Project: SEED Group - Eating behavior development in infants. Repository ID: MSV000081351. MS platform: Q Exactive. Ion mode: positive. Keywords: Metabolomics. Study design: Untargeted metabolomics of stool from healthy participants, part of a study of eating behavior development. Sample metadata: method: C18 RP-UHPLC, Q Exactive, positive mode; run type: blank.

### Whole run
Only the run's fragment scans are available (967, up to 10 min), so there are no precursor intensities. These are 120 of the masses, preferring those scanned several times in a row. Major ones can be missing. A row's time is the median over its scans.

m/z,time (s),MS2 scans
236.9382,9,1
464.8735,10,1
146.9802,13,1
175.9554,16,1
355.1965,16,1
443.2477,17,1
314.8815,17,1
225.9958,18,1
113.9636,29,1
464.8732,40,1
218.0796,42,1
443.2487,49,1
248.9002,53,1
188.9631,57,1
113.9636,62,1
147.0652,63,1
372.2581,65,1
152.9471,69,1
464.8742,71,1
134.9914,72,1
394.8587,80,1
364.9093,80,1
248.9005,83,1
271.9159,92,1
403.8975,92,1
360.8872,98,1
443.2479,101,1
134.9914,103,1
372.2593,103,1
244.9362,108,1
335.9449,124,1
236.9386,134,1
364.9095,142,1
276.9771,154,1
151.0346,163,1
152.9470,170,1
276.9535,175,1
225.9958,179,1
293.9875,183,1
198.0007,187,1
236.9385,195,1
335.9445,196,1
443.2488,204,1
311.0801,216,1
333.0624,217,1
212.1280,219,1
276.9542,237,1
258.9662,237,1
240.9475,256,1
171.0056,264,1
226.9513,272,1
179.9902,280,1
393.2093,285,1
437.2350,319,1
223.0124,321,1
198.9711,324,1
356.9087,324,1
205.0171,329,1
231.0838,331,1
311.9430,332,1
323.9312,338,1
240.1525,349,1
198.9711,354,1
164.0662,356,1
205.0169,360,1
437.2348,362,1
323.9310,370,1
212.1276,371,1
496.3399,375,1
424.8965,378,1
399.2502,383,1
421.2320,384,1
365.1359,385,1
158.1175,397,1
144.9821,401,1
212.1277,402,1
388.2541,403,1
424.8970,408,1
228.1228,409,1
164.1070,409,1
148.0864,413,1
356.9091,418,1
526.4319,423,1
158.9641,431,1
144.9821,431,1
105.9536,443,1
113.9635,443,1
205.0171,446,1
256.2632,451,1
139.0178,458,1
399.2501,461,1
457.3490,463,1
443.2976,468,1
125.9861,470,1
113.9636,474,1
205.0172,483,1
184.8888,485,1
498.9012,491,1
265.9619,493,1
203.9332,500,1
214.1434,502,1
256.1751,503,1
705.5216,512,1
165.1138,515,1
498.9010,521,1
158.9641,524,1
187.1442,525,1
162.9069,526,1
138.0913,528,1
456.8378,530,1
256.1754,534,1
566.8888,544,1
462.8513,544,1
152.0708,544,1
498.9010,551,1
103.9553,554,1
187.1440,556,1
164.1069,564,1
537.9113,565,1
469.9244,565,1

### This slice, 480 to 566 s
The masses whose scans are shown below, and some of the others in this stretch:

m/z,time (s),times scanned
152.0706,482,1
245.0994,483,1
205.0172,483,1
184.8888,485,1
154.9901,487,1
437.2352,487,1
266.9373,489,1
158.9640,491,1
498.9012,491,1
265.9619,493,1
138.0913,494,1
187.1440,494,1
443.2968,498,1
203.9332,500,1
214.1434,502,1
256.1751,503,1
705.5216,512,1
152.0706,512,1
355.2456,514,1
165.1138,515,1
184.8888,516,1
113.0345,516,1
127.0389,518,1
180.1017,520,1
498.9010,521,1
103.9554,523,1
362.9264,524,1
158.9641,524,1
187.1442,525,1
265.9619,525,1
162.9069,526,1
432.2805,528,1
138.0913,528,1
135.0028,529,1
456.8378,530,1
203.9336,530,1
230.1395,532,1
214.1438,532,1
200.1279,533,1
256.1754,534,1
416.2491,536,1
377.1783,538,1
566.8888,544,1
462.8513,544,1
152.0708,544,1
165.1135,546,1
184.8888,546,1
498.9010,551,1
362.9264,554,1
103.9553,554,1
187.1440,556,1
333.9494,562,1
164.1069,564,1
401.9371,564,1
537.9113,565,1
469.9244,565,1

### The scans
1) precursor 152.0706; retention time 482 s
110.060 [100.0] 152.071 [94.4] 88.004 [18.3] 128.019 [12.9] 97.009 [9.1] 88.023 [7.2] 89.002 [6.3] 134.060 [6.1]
Neutral losses: C2H2O to 110.060. Assigned ions: 134.060 C8H8NO+, 110.060 C6H8NO+. [M+H]+ of C8H9NO2, probably Acetaminophen, CC(=O)Nc1ccc(O)cc1. Estimated probability 0.85. Likely class: Phenols.
Ranked candidates for C8H9NO2 [M+H]+: Acetaminophen, CC(=O)Nc1ccc(O)cc1 0.85; other 0.15

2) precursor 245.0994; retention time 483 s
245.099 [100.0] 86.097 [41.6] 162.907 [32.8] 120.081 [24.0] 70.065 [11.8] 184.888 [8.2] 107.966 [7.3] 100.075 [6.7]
Small ions: 120.081 C8H10N+, 86.097 C5H12N+, 70.065 C4H8N+. Commonly read as 120.081 (phenylalanine immonium), 86.097 (leucine or isoleucine immonium), 70.065 (proline immonium), though other structures fit. No formula scored well. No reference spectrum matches.

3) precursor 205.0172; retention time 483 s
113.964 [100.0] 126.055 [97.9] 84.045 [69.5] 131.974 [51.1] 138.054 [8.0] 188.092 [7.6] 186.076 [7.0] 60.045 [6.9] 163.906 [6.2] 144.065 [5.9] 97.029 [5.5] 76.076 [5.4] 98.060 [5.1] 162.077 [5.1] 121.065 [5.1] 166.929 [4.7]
Reads as inorganic or metal-containing ion. This scan alone may not settle the call. Estimated probability 0.78.

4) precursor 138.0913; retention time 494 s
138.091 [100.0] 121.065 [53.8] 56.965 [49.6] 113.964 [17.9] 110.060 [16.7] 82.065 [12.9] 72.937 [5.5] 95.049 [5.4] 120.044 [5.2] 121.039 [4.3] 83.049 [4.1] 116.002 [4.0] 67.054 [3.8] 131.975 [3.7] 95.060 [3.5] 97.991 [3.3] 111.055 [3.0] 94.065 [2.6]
Assigned product ions: 121.065 C8H9O+, 110.060 C6H8NO+, 82.065 C5H8N+. Ion formula C8H12NO+; adduct and structure open. Estimated probability 1.00.
Ranked candidates for C8H11NO [M+H]+: Tyramine, NCCc1ccc(O)cc1 0.10; 4-(1-Aminoethyl)phenol, CC(N)c1ccc(O)cc1 0.08; 4-Methoxybenzylamine, COc1ccc(CN)cc1 0.03; other 0.79

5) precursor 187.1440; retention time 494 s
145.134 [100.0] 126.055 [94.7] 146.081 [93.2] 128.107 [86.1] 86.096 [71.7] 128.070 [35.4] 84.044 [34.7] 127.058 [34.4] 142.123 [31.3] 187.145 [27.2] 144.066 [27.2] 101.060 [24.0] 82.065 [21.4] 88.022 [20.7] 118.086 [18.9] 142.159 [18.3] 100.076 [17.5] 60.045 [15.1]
Peaks explained: 145.134 C7H17N2O+, 128.107 C7H14NO+. Ion C9H19N2O2+, likely [M+H]+ of C9H18N2O2; structure open. Estimated probability 0.94. Likely class: Carboxylic acids and derivatives.
Ranked candidates for C9H18N2O2 [M+H]+: N-(5-acetamidopentyl)acetamide, CC(=O)NCCCCCNC(C)=O 0.23; other 0.77

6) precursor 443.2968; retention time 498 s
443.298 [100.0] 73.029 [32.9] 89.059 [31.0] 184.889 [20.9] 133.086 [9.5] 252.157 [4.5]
Small ions: 133.086 C6H13O3+, 89.059 C4H9O2+, 73.029 C3H5O2+. Commonly read as 133.086 (polyethylene glycol unit), 89.059 (polyethylene glycol unit), though other structures fit. No formula scored well. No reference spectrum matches.

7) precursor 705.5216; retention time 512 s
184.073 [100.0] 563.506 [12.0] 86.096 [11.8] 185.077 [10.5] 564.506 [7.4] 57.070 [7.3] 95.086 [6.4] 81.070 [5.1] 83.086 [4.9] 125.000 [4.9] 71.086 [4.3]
Small ions: 95.086 C7H11+, 86.096 C5H12N+, 81.070 C6H9+, 57.070 C4H9+. No formula scored well. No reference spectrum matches.

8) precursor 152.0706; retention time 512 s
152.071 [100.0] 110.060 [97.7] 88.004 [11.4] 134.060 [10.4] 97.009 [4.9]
Assigned ions: 134.060 C8H8NO+, 110.060 C6H8NO+. Ion formula C8H10NO2+; adduct and structure open. Estimated probability 1.00. Likely class: Phenols.

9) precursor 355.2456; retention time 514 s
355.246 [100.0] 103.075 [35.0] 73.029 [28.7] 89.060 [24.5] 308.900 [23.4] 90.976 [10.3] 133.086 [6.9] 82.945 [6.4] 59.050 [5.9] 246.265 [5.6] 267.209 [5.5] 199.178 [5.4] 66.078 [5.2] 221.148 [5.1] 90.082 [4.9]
Small ions: 133.086 C6H13O3+, 103.075 C5H11O2+, 89.060 C4H9O2+, 73.029 C3H5O2+, 59.050 C3H7O+. Commonly read as 133.086 (polyethylene glycol unit), 89.060 (polyethylene glycol unit), though other structures fit. No formula scored well. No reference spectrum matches.

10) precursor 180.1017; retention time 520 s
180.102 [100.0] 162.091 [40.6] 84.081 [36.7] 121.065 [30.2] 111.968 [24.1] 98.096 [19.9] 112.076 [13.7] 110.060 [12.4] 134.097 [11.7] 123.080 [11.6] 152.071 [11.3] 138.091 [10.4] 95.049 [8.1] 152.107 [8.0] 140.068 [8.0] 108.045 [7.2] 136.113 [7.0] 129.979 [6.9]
Assigned product ions: 162.091 C10H12NO+, 121.065 C8H9O+, 98.096 C6H12N+, 84.081 C5H10N+. Ion C10H14NO2+, likely [M+H]+ of C10H13NO2; structure open. Estimated probability 0.78.

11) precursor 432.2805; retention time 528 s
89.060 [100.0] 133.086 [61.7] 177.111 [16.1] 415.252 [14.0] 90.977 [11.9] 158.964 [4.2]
Fragments: 415.252 C18H39O10+, 177.111 C8H17O4+, 133.086 C6H13O3+, 89.060 C4H9O2+. [M+NH4]+ of C18H38O10, probably Nonaethylene glycol, OCCOCCOCCOCCOCCOCCOCCOCCOCCO. Estimated probability 0.86. Likely class: Organooxygen compounds.
Ranked candidates for C18H38O10 [M+NH4]+: Nonaethylene glycol, OCCOCCOCCOCCOCCOCCOCCOCCOCCO 0.86; other 0.14

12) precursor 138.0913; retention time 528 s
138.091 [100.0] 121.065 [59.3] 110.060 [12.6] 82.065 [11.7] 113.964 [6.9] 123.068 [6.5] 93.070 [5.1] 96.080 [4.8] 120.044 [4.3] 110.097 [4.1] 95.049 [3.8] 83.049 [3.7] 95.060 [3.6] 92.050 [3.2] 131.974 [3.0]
Peaks explained: 121.065 C8H9O+, 110.060 C6H8NO+, 93.070 C7H9+, 82.065 C5H8N+. Ion formula C8H12NO+; adduct and structure open. Estimated probability 1.00.

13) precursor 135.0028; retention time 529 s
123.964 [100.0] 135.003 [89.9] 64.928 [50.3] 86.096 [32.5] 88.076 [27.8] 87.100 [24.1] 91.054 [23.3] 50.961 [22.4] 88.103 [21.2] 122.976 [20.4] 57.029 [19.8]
Reads as inorganic or metal-containing ion. This scan alone may not settle the call. Estimated probability 0.78.

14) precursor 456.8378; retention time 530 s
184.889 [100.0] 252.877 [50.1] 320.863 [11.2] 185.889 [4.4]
Reads as inorganic or metal-containing ion. Estimated probability 0.80.

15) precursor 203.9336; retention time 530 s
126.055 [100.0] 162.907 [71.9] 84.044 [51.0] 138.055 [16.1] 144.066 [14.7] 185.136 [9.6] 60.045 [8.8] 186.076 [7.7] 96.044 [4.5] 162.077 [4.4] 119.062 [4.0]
No formula scored well. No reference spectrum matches.

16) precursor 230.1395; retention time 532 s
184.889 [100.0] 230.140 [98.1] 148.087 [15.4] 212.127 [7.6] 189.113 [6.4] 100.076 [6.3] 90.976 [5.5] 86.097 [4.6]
Ion formula C12H16N5+; adduct and structure open. This scan alone may not settle the call.

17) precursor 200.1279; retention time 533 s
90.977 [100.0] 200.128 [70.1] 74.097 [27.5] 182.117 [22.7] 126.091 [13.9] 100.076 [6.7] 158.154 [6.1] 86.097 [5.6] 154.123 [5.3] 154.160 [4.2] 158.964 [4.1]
Neutral losses: H2O to 182.117. Best ion formula, uncertain: C10H18NO3+.

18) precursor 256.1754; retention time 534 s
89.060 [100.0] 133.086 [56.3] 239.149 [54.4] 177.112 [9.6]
Neutral losses: NH3 to 239.149. Assigned ions: 133.086 C6H13O3+, 89.060 C4H9O2+. Likely pentaethylene glycol, OCCOCCOCCOCCOCCO or a close isomer (C10H22O6, [M+NH4]+). Estimated probability 0.75. Likely class: Organooxygen compounds.
Ranked candidates for C10H22O6 [M+NH4]+: pentaethylene glycol, OCCOCCOCCOCCOCCO 0.45; other 0.55

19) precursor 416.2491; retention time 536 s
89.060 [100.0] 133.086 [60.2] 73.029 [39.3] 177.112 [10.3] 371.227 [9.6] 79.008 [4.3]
Fragments: 177.112 C8H17O4+, 133.086 C6H13O3+, 89.060 C4H9O2+, 73.029 C3H5O2+. Ion C17H38NO10+, likely [M+NH4]+ of C17H34O10; structure open. Estimated probability 0.90. Likely class: Carboxylic acids and derivatives.
Ranked candidates for C17H34O10 [M+NH4]+: O=COCCOCCOCCOCCOCCOCCOCCOCCO (in silico) 0.21; other 0.79

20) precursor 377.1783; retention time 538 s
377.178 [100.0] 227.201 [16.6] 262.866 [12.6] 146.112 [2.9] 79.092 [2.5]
Best ion formula, uncertain: C15H30NaO9+. This ion alone may not settle the call.

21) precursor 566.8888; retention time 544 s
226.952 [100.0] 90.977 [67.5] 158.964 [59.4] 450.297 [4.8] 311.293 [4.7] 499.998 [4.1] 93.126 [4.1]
Reads as salt cluster ion. Estimated probability 0.80.

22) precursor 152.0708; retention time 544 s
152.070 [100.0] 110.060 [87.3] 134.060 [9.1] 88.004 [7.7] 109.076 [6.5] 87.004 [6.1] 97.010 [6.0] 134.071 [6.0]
Neutral losses: H2O to 134.060, C2H2O to 110.060. Assigned ions: 134.060 C8H8NO+, 110.060 C6H8NO+. [M+H]+ of C8H9NO2; best candidate, uncertain: Acetaminophen, CC(=O)Nc1ccc(O)cc1. Estimated probability 0.50.
Ranked candidates for C8H9NO2 [M+H]+: Acetaminophen, CC(=O)Nc1ccc(O)cc1 0.50; 2-Acetamidophenol, CC(=O)Nc1ccccc1O 0.05; other 0.45

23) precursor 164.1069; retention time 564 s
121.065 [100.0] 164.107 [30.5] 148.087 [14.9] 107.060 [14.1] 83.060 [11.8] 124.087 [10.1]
Ion formula C10H14NO+; adduct and structure open. Estimated probability 0.95.

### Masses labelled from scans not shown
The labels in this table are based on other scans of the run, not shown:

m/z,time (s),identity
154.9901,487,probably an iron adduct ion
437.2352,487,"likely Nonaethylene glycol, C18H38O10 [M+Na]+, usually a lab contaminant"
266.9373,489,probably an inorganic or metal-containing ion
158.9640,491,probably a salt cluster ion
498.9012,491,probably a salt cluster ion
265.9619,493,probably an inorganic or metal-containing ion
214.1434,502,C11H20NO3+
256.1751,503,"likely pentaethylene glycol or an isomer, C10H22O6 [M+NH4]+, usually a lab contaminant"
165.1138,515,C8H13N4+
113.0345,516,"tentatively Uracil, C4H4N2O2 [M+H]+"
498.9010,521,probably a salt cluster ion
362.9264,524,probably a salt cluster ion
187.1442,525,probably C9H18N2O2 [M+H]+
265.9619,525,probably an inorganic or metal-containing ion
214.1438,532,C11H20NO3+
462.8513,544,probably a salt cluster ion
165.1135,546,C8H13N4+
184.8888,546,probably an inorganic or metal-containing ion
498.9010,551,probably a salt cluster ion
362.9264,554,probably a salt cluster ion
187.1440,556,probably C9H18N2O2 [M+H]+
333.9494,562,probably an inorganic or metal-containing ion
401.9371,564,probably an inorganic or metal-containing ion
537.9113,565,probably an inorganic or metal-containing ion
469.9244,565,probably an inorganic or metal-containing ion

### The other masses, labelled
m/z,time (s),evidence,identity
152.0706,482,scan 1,"likely Acetaminophen, C8H9NO2 [M+H]+"
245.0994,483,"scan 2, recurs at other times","unlabelled (perhaps background, or a peak's tail)"
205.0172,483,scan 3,probably an inorganic or metal-containing ion
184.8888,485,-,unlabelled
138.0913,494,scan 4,C8H12NO+
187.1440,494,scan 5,probably C9H18N2O2 [M+H]+
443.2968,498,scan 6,unlabelled
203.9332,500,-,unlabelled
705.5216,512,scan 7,unlabelled
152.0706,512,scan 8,C8H10NO2+
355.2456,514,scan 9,unlabelled
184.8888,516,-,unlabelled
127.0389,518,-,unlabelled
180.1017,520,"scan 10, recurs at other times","probably C10H13NO2 [M+H]+ (perhaps background, or a peak's tail)"
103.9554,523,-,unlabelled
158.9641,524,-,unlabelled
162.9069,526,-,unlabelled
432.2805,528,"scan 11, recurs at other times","likely Nonaethylene glycol, C18H38O10 [M+NH4]+, usually a lab contaminant (perhaps background, or a peak's tail)"
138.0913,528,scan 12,C8H12NO+
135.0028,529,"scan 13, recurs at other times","probably an inorganic or metal-containing ion (perhaps background, or a peak's tail)"
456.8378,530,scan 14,probably an inorganic or metal-containing ion
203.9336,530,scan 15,unlabelled
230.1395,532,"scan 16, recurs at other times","probably C12H16N5+ (perhaps background, or a peak's tail)"
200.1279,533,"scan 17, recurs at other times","tentatively C10H18NO3+ (perhaps background, or a peak's tail)"
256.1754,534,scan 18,"likely pentaethylene glycol or an isomer, C10H22O6 [M+NH4]+, usually a lab contaminant"
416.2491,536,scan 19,probably C17H34O10 [M+NH4]+
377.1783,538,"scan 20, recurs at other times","tentatively C15H30NaO9+ (perhaps background, or a peak's tail)"
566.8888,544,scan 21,probably a salt cluster ion
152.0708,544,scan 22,"tentatively Acetaminophen, C8H9NO2 [M+H]+"
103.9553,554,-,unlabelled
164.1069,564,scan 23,C10H14NO+